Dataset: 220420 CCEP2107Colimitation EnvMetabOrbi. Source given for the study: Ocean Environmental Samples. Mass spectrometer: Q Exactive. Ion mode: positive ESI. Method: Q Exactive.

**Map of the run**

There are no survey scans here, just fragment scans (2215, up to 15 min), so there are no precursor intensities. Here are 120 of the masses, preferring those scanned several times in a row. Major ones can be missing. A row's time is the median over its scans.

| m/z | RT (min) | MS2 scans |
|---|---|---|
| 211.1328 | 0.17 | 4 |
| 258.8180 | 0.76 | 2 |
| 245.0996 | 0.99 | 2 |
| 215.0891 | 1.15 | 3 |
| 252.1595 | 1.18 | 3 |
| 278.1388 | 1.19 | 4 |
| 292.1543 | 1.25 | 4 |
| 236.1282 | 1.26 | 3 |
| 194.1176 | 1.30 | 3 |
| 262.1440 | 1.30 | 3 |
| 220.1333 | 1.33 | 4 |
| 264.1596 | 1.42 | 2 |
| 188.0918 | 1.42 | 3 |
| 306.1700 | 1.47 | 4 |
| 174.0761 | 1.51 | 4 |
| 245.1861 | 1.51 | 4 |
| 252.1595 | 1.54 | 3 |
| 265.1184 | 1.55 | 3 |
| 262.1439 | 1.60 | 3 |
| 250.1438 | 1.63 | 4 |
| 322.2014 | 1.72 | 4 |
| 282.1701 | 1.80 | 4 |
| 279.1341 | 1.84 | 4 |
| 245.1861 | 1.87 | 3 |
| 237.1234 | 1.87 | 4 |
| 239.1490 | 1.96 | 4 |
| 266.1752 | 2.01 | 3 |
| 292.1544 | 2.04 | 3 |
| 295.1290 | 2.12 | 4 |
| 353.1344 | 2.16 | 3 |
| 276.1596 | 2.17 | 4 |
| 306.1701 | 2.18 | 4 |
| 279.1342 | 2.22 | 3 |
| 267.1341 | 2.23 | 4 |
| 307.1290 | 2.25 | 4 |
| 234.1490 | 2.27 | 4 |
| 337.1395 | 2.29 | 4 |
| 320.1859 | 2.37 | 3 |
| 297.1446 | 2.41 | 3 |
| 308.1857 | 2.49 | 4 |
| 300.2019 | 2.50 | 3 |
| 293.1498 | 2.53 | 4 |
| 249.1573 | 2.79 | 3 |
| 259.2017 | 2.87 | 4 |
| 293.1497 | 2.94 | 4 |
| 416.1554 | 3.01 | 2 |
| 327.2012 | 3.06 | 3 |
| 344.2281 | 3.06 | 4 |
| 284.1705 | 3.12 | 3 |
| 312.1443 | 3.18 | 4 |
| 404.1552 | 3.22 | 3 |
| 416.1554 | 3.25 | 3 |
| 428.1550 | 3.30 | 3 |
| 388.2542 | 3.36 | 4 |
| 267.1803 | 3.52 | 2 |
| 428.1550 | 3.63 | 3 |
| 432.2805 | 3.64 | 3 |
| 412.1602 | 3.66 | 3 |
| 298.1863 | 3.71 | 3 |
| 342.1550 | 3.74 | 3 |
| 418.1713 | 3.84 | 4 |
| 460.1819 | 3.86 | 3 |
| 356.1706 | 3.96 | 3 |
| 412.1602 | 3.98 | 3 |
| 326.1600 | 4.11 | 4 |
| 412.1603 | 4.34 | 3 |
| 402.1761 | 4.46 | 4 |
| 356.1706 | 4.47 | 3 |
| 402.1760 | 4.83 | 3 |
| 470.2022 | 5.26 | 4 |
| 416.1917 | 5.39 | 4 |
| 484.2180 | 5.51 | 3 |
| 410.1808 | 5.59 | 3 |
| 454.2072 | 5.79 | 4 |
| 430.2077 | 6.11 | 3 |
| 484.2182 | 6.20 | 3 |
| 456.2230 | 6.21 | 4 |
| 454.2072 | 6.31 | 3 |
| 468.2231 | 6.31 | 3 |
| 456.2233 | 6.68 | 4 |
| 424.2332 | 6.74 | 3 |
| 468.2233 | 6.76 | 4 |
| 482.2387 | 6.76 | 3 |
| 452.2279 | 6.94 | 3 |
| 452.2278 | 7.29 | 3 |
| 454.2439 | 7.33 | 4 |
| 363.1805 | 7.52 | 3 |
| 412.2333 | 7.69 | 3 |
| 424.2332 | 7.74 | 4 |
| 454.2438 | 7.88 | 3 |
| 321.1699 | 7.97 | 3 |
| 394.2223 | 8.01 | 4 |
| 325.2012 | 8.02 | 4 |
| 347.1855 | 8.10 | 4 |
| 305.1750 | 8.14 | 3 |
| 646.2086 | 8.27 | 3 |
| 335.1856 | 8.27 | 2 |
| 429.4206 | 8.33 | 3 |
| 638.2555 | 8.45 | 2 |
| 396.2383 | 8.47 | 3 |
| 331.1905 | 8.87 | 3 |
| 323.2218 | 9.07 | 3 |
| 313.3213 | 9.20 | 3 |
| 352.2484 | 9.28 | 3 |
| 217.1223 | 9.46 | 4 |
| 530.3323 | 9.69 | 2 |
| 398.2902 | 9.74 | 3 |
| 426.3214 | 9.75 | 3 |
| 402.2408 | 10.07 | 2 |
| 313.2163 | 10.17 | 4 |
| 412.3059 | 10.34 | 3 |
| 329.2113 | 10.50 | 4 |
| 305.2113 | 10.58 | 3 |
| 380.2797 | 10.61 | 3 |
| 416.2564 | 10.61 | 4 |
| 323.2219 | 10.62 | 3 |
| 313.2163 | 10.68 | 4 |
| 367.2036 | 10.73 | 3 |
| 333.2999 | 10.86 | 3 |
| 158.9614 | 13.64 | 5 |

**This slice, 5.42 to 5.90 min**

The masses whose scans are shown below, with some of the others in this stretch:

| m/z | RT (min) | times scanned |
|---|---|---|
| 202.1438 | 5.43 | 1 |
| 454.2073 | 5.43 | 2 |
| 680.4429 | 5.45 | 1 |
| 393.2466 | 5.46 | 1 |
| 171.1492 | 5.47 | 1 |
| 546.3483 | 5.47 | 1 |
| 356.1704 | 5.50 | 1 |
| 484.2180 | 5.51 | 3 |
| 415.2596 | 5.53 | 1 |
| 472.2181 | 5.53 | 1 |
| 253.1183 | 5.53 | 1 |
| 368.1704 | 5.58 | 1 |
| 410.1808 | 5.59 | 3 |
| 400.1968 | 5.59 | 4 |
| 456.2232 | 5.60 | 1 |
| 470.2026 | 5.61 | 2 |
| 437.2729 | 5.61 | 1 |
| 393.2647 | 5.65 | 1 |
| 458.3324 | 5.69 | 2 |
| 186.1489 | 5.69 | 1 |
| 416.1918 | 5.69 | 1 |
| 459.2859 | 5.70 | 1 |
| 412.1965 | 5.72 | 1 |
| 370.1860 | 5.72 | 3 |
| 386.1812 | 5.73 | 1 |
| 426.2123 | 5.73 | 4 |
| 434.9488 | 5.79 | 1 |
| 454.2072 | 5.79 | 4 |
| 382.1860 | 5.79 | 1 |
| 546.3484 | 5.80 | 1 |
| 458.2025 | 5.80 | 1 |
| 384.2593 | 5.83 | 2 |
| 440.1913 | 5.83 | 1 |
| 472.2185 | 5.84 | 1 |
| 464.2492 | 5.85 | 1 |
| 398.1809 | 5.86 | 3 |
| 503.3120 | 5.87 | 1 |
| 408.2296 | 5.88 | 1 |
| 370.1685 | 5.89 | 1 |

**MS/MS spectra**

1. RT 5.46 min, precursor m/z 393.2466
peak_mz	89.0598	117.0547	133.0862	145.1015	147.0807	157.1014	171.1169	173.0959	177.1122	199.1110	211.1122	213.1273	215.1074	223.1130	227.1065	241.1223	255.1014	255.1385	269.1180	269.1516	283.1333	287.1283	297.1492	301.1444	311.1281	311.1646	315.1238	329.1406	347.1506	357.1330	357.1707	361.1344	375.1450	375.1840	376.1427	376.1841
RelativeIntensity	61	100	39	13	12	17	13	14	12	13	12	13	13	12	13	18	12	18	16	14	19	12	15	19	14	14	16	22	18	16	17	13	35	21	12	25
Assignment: Low-mass fragments fit 173.0959 C12H13O+, 171.1169 C13H15+, 157.1014 C12H13+, 145.1015 C11H13+, 133.0862 C6H13O3+, 117.0547 C5H9O3+, 89.0598 C4H9O2+. Commonly read as 133.0862 (polyethylene glycol unit), 89.0598 (polyethylene glycol unit), though other structures fit.

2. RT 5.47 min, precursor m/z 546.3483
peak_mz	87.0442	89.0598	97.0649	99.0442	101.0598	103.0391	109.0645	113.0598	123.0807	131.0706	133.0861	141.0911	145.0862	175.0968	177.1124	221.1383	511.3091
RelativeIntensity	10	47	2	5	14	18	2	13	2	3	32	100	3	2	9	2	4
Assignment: Likely formula C24H48O12 ([M+NH4]+, ion C24H52NO12+). Estimated probability 0.94.
Peak assignments: 177.1124 = C8H17O4+ | 141.0911 = C8H13O2+ | 133.0861 = C6H13O3+ | 113.0598 = C6H9O2+ | 103.0391 = C4H7O3+ | 101.0598 = C5H9O2+ | 99.0442 = C5H7O2+ | 89.0598 = C4H9O2+ | 87.0442 = C4H7O2+

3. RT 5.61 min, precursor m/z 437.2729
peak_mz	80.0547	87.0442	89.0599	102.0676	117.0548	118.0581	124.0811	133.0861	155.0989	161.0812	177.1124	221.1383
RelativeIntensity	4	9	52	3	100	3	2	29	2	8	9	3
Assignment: Low-mass fragments fit 161.0812 C7H13O4+, 133.0861 C6H13O3+, 117.0548 C5H9O3+, 89.0599 C4H9O2+, 87.0442 C4H7O2+. Commonly read as 133.0861 (polyethylene glycol unit), 89.0599 (polyethylene glycol unit), though other structures fit.

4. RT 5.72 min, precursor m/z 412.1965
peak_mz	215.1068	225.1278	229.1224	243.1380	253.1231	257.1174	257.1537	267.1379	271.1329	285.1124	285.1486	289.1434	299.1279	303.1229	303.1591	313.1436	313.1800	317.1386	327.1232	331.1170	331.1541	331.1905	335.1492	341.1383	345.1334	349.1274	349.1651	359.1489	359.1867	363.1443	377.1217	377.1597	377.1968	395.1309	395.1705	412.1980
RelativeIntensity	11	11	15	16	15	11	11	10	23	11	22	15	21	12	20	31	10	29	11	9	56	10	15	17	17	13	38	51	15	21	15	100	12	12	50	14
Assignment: Likely formula C20H26O8 ([M+NH4]+, ion C20H30NO8+). Estimated probability 0.98.
Peak assignments: 412.1980 = C20H30NO8+ (precursor) | 395.1705 = C20H27O8+ | 377.1597 = C20H25O7+ | 363.1443 = C19H23O7+ | 359.1489 = C20H23O6+ | 349.1651 = C19H25O6+ | 349.1274 = C18H21O7+ | 345.1334 = C19H21O6+ | 341.1383 = C20H21O5+ | 335.1492 = C18H23O6+ | 331.1541 = C19H23O5+ | 331.1170 = C18H19O6+ | 327.1232 = C19H19O5+ | 317.1386 = C18H21O5+ | 313.1436 = C19H21O4+ | 303.1591 = C18H23O4+ | 303.1229 = C17H19O5+ | 299.1279 = C18H19O4+ | 289.1434 = C17H21O4+ | 285.1486 = C18H21O3+ | 285.1124 = C17H17O4+ | 271.1329 = C17H19O3+ | 267.1379 = C18H19O2+ | 257.1537 = C17H21O2+ | 253.1231 = C17H17O2+ | 243.1380 = C16H19O2+ | 229.1224 = C15H17O2+ | 225.1278 = C16H17O+ | 215.1068 = C14H15O2+

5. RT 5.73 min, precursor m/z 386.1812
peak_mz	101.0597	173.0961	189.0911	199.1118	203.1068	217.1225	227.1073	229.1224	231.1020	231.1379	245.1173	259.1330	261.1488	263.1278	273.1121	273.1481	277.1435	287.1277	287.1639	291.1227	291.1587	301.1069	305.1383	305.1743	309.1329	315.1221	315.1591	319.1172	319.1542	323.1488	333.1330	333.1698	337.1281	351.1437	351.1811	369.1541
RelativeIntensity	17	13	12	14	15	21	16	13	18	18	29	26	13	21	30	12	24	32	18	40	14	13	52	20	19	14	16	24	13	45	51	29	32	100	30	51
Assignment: Likely formula C18H24O8 ([M+NH4]+, ion C18H28NO8+). Estimated probability 0.97.
Peak assignments: 369.1541 = C18H25O8+ | 351.1437 = C18H23O7+ | 337.1281 = C17H21O7+ | 333.1330 = C18H21O6+ | 323.1488 = C17H23O6+ | 319.1172 = C17H19O6+ | 315.1221 = C18H19O5+ | 309.1329 = C16H21O6+ | 305.1383 = C17H21O5+ | 301.1069 = C17H17O5+ | 291.1587 = C17H23O4+ | 291.1227 = C16H19O5+ | 287.1277 = C17H19O4+ | 277.1435 = C16H21O4+ | 273.1481 = C17H21O3+ | 273.1121 = C16H17O4+ | 263.1278 = C15H19O4+ | 261.1488 = C16H21O3+ | 259.1330 = C16H19O3+ | 245.1173 = C15H17O3+ | 231.1379 = C15H19O2+ | 229.1224 = C15H17O2+ | 227.1073 = C15H15O2+ | 217.1225 = C14H17O2+ | 203.1068 = C13H15O2+ | 199.1118 = C14H15O+ | 189.0911 = C12H13O2+ | 173.0961 = C12H13O+ | 101.0597 = C5H9O2+

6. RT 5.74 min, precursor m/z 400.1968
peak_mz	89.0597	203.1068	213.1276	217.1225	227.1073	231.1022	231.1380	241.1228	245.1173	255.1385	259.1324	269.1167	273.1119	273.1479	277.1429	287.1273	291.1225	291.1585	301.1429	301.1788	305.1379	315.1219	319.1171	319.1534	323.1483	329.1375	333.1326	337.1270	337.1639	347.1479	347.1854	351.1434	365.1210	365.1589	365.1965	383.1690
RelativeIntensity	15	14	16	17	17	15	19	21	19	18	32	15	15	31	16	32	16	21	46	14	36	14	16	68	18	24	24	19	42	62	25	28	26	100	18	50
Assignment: Likely formula C19H26O8 ([M+NH4]+, ion C19H30NO8+). Estimated probability 0.98.
Peak assignments: 365.1589 = C19H25O7+ | 351.1434 = C18H23O7+ | 337.1639 = C18H25O6+ | 333.1326 = C18H21O6+ | 323.1483 = C17H23O6+ | 319.1534 = C18H23O5+ | 319.1171 = C17H19O6+ | 305.1379 = C17H21O5+ | 301.1429 = C18H21O4+ | 291.1585 = C17H23O4+ | 291.1225 = C16H19O5+ | 287.1273 = C17H19O4+ | 277.1429 = C16H21O4+ | 273.1479 = C17H21O3+ | 273.1119 = C16H17O4+ | 269.1167 = C17H17O3+ | 259.1324 = C16H19O3+ | 255.1385 = C17H19O2+ | 241.1228 = C16H17O2+ | 231.1380 = C15H19O2+ | 217.1225 = C14H17O2+ | 213.1276 = C15H17O+ | 203.1068 = C13H15O2+ | 89.0597 = C4H9O2+

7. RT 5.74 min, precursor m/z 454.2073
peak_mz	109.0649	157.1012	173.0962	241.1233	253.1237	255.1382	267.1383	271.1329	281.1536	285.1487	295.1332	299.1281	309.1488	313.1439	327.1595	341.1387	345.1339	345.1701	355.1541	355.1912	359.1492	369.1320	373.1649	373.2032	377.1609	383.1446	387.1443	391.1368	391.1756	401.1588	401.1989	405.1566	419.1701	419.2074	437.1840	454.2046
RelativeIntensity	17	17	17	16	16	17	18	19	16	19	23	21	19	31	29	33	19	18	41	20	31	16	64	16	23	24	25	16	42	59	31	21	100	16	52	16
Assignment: Likely formula C22H28O9 ([M+NH4]+, ion C22H32NO9+). Estimated probability 0.96.
Peak assignments: 454.2046 = C22H32NO9+ (precursor) | 419.1701 = C22H27O8+ | 401.1588 = C22H25O7+ | 391.1756 = C21H27O7+ | 387.1443 = C21H23O7+ | 377.1609 = C20H25O7+ | 373.1649 = C21H25O6+ | 359.1492 = C20H23O6+ | 355.1541 = C21H23O5+ | 345.1701 = C20H25O5+ | 345.1339 = C19H21O6+ | 341.1387 = C20H21O5+ | 327.1595 = C20H23O4+ | 313.1439 = C19H21O4+ | 309.1488 = C20H21O3+ | 295.1332 = C19H19O3+ | 285.1487 = C18H21O3+ | 281.1536 = C19H21O2+ | 271.1329 = C17H19O3+ | 255.1382 = C17H19O2+ | 241.1233 = C16H17O2+ | 173.0962 = C12H13O+ | 157.1012 = C12H13+ | 109.0649 = C7H9O+

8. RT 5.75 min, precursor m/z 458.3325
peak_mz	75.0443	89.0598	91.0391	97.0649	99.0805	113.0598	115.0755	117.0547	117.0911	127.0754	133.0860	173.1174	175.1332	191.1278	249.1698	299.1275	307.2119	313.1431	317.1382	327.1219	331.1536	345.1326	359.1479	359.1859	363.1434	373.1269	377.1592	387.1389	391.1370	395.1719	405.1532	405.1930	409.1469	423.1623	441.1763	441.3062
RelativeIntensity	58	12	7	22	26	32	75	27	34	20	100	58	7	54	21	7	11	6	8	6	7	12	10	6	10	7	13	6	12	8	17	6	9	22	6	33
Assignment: Likely formula C21H44O9 ([M+NH4]+, ion C21H48NO9+). Estimated probability 0.99.
Peak assignments: 441.3062 = C21H45O9+ | 249.1698 = C12H25O5+ | 191.1278 = C9H19O4+ | 175.1332 = C9H19O3+ | 173.1174 = C9H17O3+ | 133.0860 = C6H13O3+ | 127.0754 = C7H11O2+ | 117.0911 = C6H13O2+ | 117.0547 = C5H9O3+ | 115.0755 = C6H11O2+ | 113.0598 = C6H9O2+ | 99.0805 = C6H11O+ | 97.0649 = C6H9O+ | 91.0391 = C3H7O3+ | 89.0598 = C4H9O2+ | 75.0443 = C3H7O2+

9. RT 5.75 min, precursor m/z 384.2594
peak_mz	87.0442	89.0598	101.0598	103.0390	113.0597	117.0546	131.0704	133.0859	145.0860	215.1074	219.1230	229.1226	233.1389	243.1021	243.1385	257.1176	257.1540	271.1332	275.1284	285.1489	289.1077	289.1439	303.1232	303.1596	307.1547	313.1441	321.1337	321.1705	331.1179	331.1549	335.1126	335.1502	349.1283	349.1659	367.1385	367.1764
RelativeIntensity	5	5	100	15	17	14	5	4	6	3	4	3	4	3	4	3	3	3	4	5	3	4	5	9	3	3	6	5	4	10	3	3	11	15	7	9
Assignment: Likely formula C17H34O8 ([M+NH4]+, ion C17H38NO8+). Estimated probability 0.96.
Peak assignments: 145.0860 = C7H13O3+ | 133.0859 = C6H13O3+ | 131.0704 = C6H11O3+ | 117.0546 = C5H9O3+ | 113.0597 = C6H9O2+ | 103.0390 = C4H7O3+ | 101.0598 = C5H9O2+ | 89.0598 = C4H9O2+ | 87.0442 = C4H7O2+

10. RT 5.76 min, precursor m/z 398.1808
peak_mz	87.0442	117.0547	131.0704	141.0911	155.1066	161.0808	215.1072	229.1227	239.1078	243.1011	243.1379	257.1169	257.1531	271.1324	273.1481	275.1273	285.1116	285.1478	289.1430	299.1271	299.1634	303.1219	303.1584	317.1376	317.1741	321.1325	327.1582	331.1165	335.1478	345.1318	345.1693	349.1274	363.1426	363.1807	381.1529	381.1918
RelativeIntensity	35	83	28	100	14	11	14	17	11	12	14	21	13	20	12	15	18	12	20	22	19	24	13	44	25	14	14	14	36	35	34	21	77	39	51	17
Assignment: Likely formula C19H24O8 ([M+NH4]+, ion C19H28NO8+). Estimated probability 0.99.
Peak assignments: 349.1274 = C18H21O7+ | 303.1584 = C18H23O4+ | 303.1219 = C17H19O5+ | 299.1271 = C18H19O4+ | 289.1430 = C17H21O4+ | 285.1478 = C18H21O3+ | 285.1116 = C17H17O4+ | 275.1273 = C16H19O4+ | 273.1481 = C17H21O3+ | 271.1324 = C17H19O3+ | 257.1531 = C17H21O2+ | 257.1169 = C16H17O3+ | 243.1379 = C16H19O2+ | 239.1078 = C16H15O2+ | 229.1227 = C15H17O2+ | 215.1072 = C14H15O2+ | 161.0808 = C7H13O4+ | 155.1066 = C9H15O2+ | 141.0911 = C8H13O2+ | 131.0704 = C6H11O3+ | 117.0547 = C5H9O3+ | 87.0442 = C4H7O2+

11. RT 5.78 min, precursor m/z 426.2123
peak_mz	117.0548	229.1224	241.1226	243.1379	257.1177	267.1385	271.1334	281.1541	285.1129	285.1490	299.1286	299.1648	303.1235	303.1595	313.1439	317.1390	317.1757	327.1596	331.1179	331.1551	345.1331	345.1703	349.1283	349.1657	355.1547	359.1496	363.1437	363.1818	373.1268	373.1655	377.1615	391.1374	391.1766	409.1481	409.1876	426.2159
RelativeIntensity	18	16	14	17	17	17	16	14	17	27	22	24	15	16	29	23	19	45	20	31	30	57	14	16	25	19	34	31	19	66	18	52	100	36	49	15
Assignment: Likely formula C21H28O8 ([M+NH4]+, ion C21H32NO8+). Estimated probability 0.98.
Peak assignments: 426.2159 = C21H32NO8+ (precursor) | 391.1766 = C21H27O7+ | 373.1655 = C21H25O6+ | 363.1437 = C19H23O7+ | 359.1496 = C20H23O6+ | 355.1547 = C21H23O5+ | 349.1657 = C19H25O6+ | 349.1283 = C18H21O7+ | 345.1703 = C20H25O5+ | 345.1331 = C19H21O6+ | 331.1551 = C19H23O5+ | 331.1179 = C18H19O6+ | 327.1596 = C20H23O4+ | 317.1757 = C19H25O4+ | 317.1390 = C18H21O5+ | 313.1439 = C19H21O4+ | 303.1595 = C18H23O4+ | 299.1648 = C19H23O3+ | 299.1286 = C18H19O4+ | 285.1490 = C18H21O3+ | 281.1541 = C19H21O2+ | 267.1385 = C18H19O2+ | 243.1379 = C16H19O2+ | 229.1224 = C15H17O2+ | 117.0548 = C5H9O3+

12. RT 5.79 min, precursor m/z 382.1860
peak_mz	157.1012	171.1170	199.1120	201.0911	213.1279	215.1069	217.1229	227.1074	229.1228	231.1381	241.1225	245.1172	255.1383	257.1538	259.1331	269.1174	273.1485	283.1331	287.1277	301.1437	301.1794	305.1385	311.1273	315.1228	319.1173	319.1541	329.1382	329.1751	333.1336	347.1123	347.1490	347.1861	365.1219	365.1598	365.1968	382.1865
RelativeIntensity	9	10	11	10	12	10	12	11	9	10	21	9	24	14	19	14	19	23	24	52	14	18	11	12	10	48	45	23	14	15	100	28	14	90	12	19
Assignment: Likely formula C19H24O7 ([M+NH4]+, ion C19H28NO7+). Estimated probability 0.98.
Peak assignments: 382.1865 = C19H28NO7+ (precursor) | 365.1598 = C19H25O7+ | 347.1490 = C19H23O6+ | 333.1336 = C18H21O6+ | 329.1382 = C19H21O5+ | 319.1541 = C18H23O5+ | 319.1173 = C17H19O6+ | 315.1228 = C18H19O5+ | 311.1273 = C19H19O4+ | 305.1385 = C17H21O5+ | 301.1437 = C18H21O4+ | 287.1277 = C17H19O4+ | 283.1331 = C18H19O3+ | 273.1485 = C17H21O3+ | 269.1174 = C17H17O3+ | 259.1331 = C16H19O3+ | 257.1538 = C17H21O2+ | 255.1383 = C17H19O2+ | 245.1172 = C15H17O3+ | 241.1225 = C16H17O2+ | 231.1381 = C15H19O2+ | 229.1228 = C15H17O2+ | 217.1229 = C14H17O2+ | 215.1069 = C14H15O2+ | 213.1279 = C15H17O+ | 201.0911 = C13H13O2+ | 199.1120 = C14H15O+ | 171.1170 = C13H15+ | 157.1012 = C12H13+

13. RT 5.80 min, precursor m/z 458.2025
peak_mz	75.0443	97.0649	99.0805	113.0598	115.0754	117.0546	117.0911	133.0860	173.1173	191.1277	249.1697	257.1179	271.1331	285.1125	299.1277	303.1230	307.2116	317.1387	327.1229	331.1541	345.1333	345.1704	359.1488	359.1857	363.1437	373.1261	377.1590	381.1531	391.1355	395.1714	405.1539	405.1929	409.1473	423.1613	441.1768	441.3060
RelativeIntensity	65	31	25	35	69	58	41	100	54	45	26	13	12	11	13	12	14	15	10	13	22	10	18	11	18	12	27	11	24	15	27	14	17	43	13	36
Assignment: Likely formula C21H28O10 ([M+NH4]+, ion C21H32NO10+). Estimated probability 0.99.
Peak assignments: 441.1768 = C21H29O10+ | 405.1539 = C21H25O8+ | 395.1714 = C20H27O8+ | 377.1590 = C20H25O7+ | 363.1437 = C19H23O7+ | 359.1488 = C20H23O6+ | 345.1704 = C20H25O5+ | 345.1333 = C19H21O6+ | 331.1541 = C19H23O5+ | 327.1229 = C19H19O5+ | 317.1387 = C18H21O5+ | 299.1277 = C18H19O4+ | 249.1697 = C12H25O5+ | 191.1277 = C9H19O4+ | 173.1173 = C9H17O3+ | 133.0860 = C6H13O3+ | 117.0911 = C6H13O2+ | 117.0546 = C5H9O3+ | 115.0754 = C6H11O2+ | 113.0598 = C6H9O2+ | 99.0805 = C6H11O+ | 97.0649 = C6H9O+ | 75.0443 = C3H7O2+

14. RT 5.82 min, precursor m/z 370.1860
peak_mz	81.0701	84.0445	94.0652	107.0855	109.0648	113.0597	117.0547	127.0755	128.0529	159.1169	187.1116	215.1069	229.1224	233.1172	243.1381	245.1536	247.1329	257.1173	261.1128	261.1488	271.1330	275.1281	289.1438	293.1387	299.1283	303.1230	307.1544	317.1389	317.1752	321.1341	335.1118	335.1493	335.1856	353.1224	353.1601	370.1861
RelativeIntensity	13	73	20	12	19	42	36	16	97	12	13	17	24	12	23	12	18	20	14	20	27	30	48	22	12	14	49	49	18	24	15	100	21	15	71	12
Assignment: Composition C18H28NO7+; not identified further. Estimated probability 0.97.
Peak assignments: 370.1861 = C18H28NO7+ (precursor) | 353.1601 = C18H25O7+ | 335.1493 = C18H23O6+ | 321.1341 = C17H21O6+ | 317.1389 = C18H21O5+ | 307.1544 = C17H23O5+ | 303.1230 = C17H19O5+ | 299.1283 = C18H19O4+ | 293.1387 = C16H21O5+ | 289.1438 = C17H21O4+ | 275.1281 = C16H19O4+ | 271.1330 = C17H19O3+ | 261.1488 = C16H21O3+ | 261.1128 = C15H17O4+ | 257.1173 = C16H17O3+ | 247.1329 = C15H19O3+ | 245.1536 = C16H21O2+ | 243.1381 = C16H19O2+ | 233.1172 = C14H17O3+ | 229.1224 = C15H17O2+ | 187.1116 = C13H15O+ | 159.1169 = C12H15+ | 127.0755 = C7H11O2+ | 117.0547 = C5H9O3+ | 113.0597 = C6H9O2+ | 109.0648 = C7H9O+ | 107.0855 = C8H11+ | 81.0701 = C6H9+

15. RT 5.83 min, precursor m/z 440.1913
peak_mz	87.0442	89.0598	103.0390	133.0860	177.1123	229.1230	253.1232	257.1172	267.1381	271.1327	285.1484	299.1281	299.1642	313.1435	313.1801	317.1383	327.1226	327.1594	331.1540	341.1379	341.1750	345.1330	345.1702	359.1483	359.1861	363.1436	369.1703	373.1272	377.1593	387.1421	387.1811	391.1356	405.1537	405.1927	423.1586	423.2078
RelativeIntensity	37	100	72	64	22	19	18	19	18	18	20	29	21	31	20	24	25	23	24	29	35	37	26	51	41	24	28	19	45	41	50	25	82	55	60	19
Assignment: Likely formula C21H26O9 ([M+NH4]+, ion C21H30NO9+). Estimated probability 0.98.
Peak assignments: 405.1537 = C21H25O8+ | 377.1593 = C20H25O7+ | 363.1436 = C19H23O7+ | 359.1483 = C20H23O6+ | 345.1702 = C20H25O5+ | 345.1330 = C19H21O6+ | 341.1379 = C20H21O5+ | 331.1540 = C19H23O5+ | 327.1594 = C20H23O4+ | 327.1226 = C19H19O5+ | 317.1383 = C18H21O5+ | 313.1801 = C20H25O3+ | 313.1435 = C19H21O4+ | 299.1642 = C19H23O3+ | 299.1281 = C18H19O4+ | 285.1484 = C18H21O3+ | 271.1327 = C17H19O3+ | 267.1381 = C18H19O2+ | 257.1172 = C16H17O3+ | 229.1230 = C15H17O2+ | 177.1123 = C8H17O4+ | 133.0860 = C6H13O3+ | 103.0390 = C4H7O3+ | 89.0598 = C4H9O2+ | 87.0442 = C4H7O2+

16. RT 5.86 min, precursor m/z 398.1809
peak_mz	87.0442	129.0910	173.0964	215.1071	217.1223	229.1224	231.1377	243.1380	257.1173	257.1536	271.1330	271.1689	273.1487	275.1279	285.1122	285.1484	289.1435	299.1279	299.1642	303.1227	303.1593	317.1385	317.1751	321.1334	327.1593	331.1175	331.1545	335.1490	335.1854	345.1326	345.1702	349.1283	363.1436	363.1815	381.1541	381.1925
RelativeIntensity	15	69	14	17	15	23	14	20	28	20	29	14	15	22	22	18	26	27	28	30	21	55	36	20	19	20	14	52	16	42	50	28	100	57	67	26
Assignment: Likely formula C19H24O8 ([M+NH4]+, ion C19H28NO8+). Estimated probability 0.98.
Peak assignments: 381.1541 = C19H25O8+ | 363.1436 = C19H23O7+ | 349.1283 = C18H21O7+ | 345.1326 = C19H21O6+ | 335.1490 = C18H23O6+ | 331.1175 = C18H19O6+ | 321.1334 = C17H21O6+ | 317.1385 = C18H21O5+ | 303.1593 = C18H23O4+ | 303.1227 = C17H19O5+ | 299.1279 = C18H19O4+ | 289.1435 = C17H21O4+ | 285.1484 = C18H21O3+ | 285.1122 = C17H17O4+ | 275.1279 = C16H19O4+ | 273.1487 = C17H21O3+ | 271.1689 = C18H23O2+ | 271.1330 = C17H19O3+ | 257.1536 = C17H21O2+ | 257.1173 = C16H17O3+ | 243.1380 = C16H19O2+ | 231.1377 = C15H19O2+ | 229.1224 = C15H17O2+ | 217.1223 = C14H17O2+ | 215.1071 = C14H15O2+ | 173.0964 = C12H13O+ | 129.0910 = C7H13O2+ | 87.0442 = C4H7O2+

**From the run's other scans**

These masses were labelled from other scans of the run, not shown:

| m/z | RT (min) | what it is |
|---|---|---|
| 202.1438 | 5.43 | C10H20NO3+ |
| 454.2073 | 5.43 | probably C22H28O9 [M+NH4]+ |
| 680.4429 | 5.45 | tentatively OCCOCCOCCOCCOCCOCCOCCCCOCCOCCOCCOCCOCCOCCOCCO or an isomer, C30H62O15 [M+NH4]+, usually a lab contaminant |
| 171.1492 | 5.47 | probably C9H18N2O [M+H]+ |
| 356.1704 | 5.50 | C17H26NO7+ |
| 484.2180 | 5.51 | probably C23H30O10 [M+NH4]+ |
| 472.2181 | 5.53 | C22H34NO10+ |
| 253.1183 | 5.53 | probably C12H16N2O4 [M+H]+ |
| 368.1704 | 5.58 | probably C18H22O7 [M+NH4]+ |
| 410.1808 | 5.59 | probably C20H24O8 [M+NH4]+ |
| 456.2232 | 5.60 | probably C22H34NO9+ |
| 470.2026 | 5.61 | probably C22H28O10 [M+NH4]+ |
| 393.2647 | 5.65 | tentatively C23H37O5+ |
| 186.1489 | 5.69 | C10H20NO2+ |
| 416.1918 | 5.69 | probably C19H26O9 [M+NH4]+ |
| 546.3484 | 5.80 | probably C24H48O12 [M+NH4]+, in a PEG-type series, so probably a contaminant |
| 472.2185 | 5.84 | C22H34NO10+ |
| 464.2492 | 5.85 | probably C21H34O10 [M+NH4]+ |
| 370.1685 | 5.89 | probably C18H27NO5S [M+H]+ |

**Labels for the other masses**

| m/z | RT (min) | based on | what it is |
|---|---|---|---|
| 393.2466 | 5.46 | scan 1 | unknown |
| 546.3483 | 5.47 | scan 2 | probably C24H48O12 [M+NH4]+, in a PEG-type series, so probably a contaminant |
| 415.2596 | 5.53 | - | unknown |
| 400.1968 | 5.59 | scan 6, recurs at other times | probably C19H26O8 [M+NH4]+ (perhaps background, or a peak's tail) |
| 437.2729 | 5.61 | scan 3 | unknown |
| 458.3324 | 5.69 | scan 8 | probably C21H44O9 [M+NH4]+ |
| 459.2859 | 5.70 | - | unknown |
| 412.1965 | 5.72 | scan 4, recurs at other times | probably C20H26O8 [M+NH4]+ (perhaps background, or a peak's tail) |
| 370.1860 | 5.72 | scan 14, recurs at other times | C18H28NO7+ (perhaps background, or a peak's tail) |
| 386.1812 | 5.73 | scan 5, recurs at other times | probably C18H24O8 [M+NH4]+ (perhaps background, or a peak's tail) |
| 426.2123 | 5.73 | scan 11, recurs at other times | probably C21H28O8 [M+NH4]+ (perhaps background, or a peak's tail) |
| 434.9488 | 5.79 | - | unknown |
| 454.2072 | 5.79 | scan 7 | probably C22H28O9 [M+NH4]+ |
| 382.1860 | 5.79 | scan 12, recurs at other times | probably C19H24O7 [M+NH4]+ (perhaps background, or a peak's tail) |
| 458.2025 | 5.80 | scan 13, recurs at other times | probably C21H28O10 [M+NH4]+ (perhaps background, or a peak's tail) |
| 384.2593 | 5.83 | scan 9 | probably C17H34O8 [M+NH4]+, in a PEG-type series, so probably a contaminant |
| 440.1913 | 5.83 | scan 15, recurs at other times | probably C21H26O9 [M+NH4]+ (perhaps background, or a peak's tail) |
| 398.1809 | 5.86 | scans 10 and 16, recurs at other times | probably C19H24O8 [M+NH4]+ (perhaps background, or a peak's tail) |
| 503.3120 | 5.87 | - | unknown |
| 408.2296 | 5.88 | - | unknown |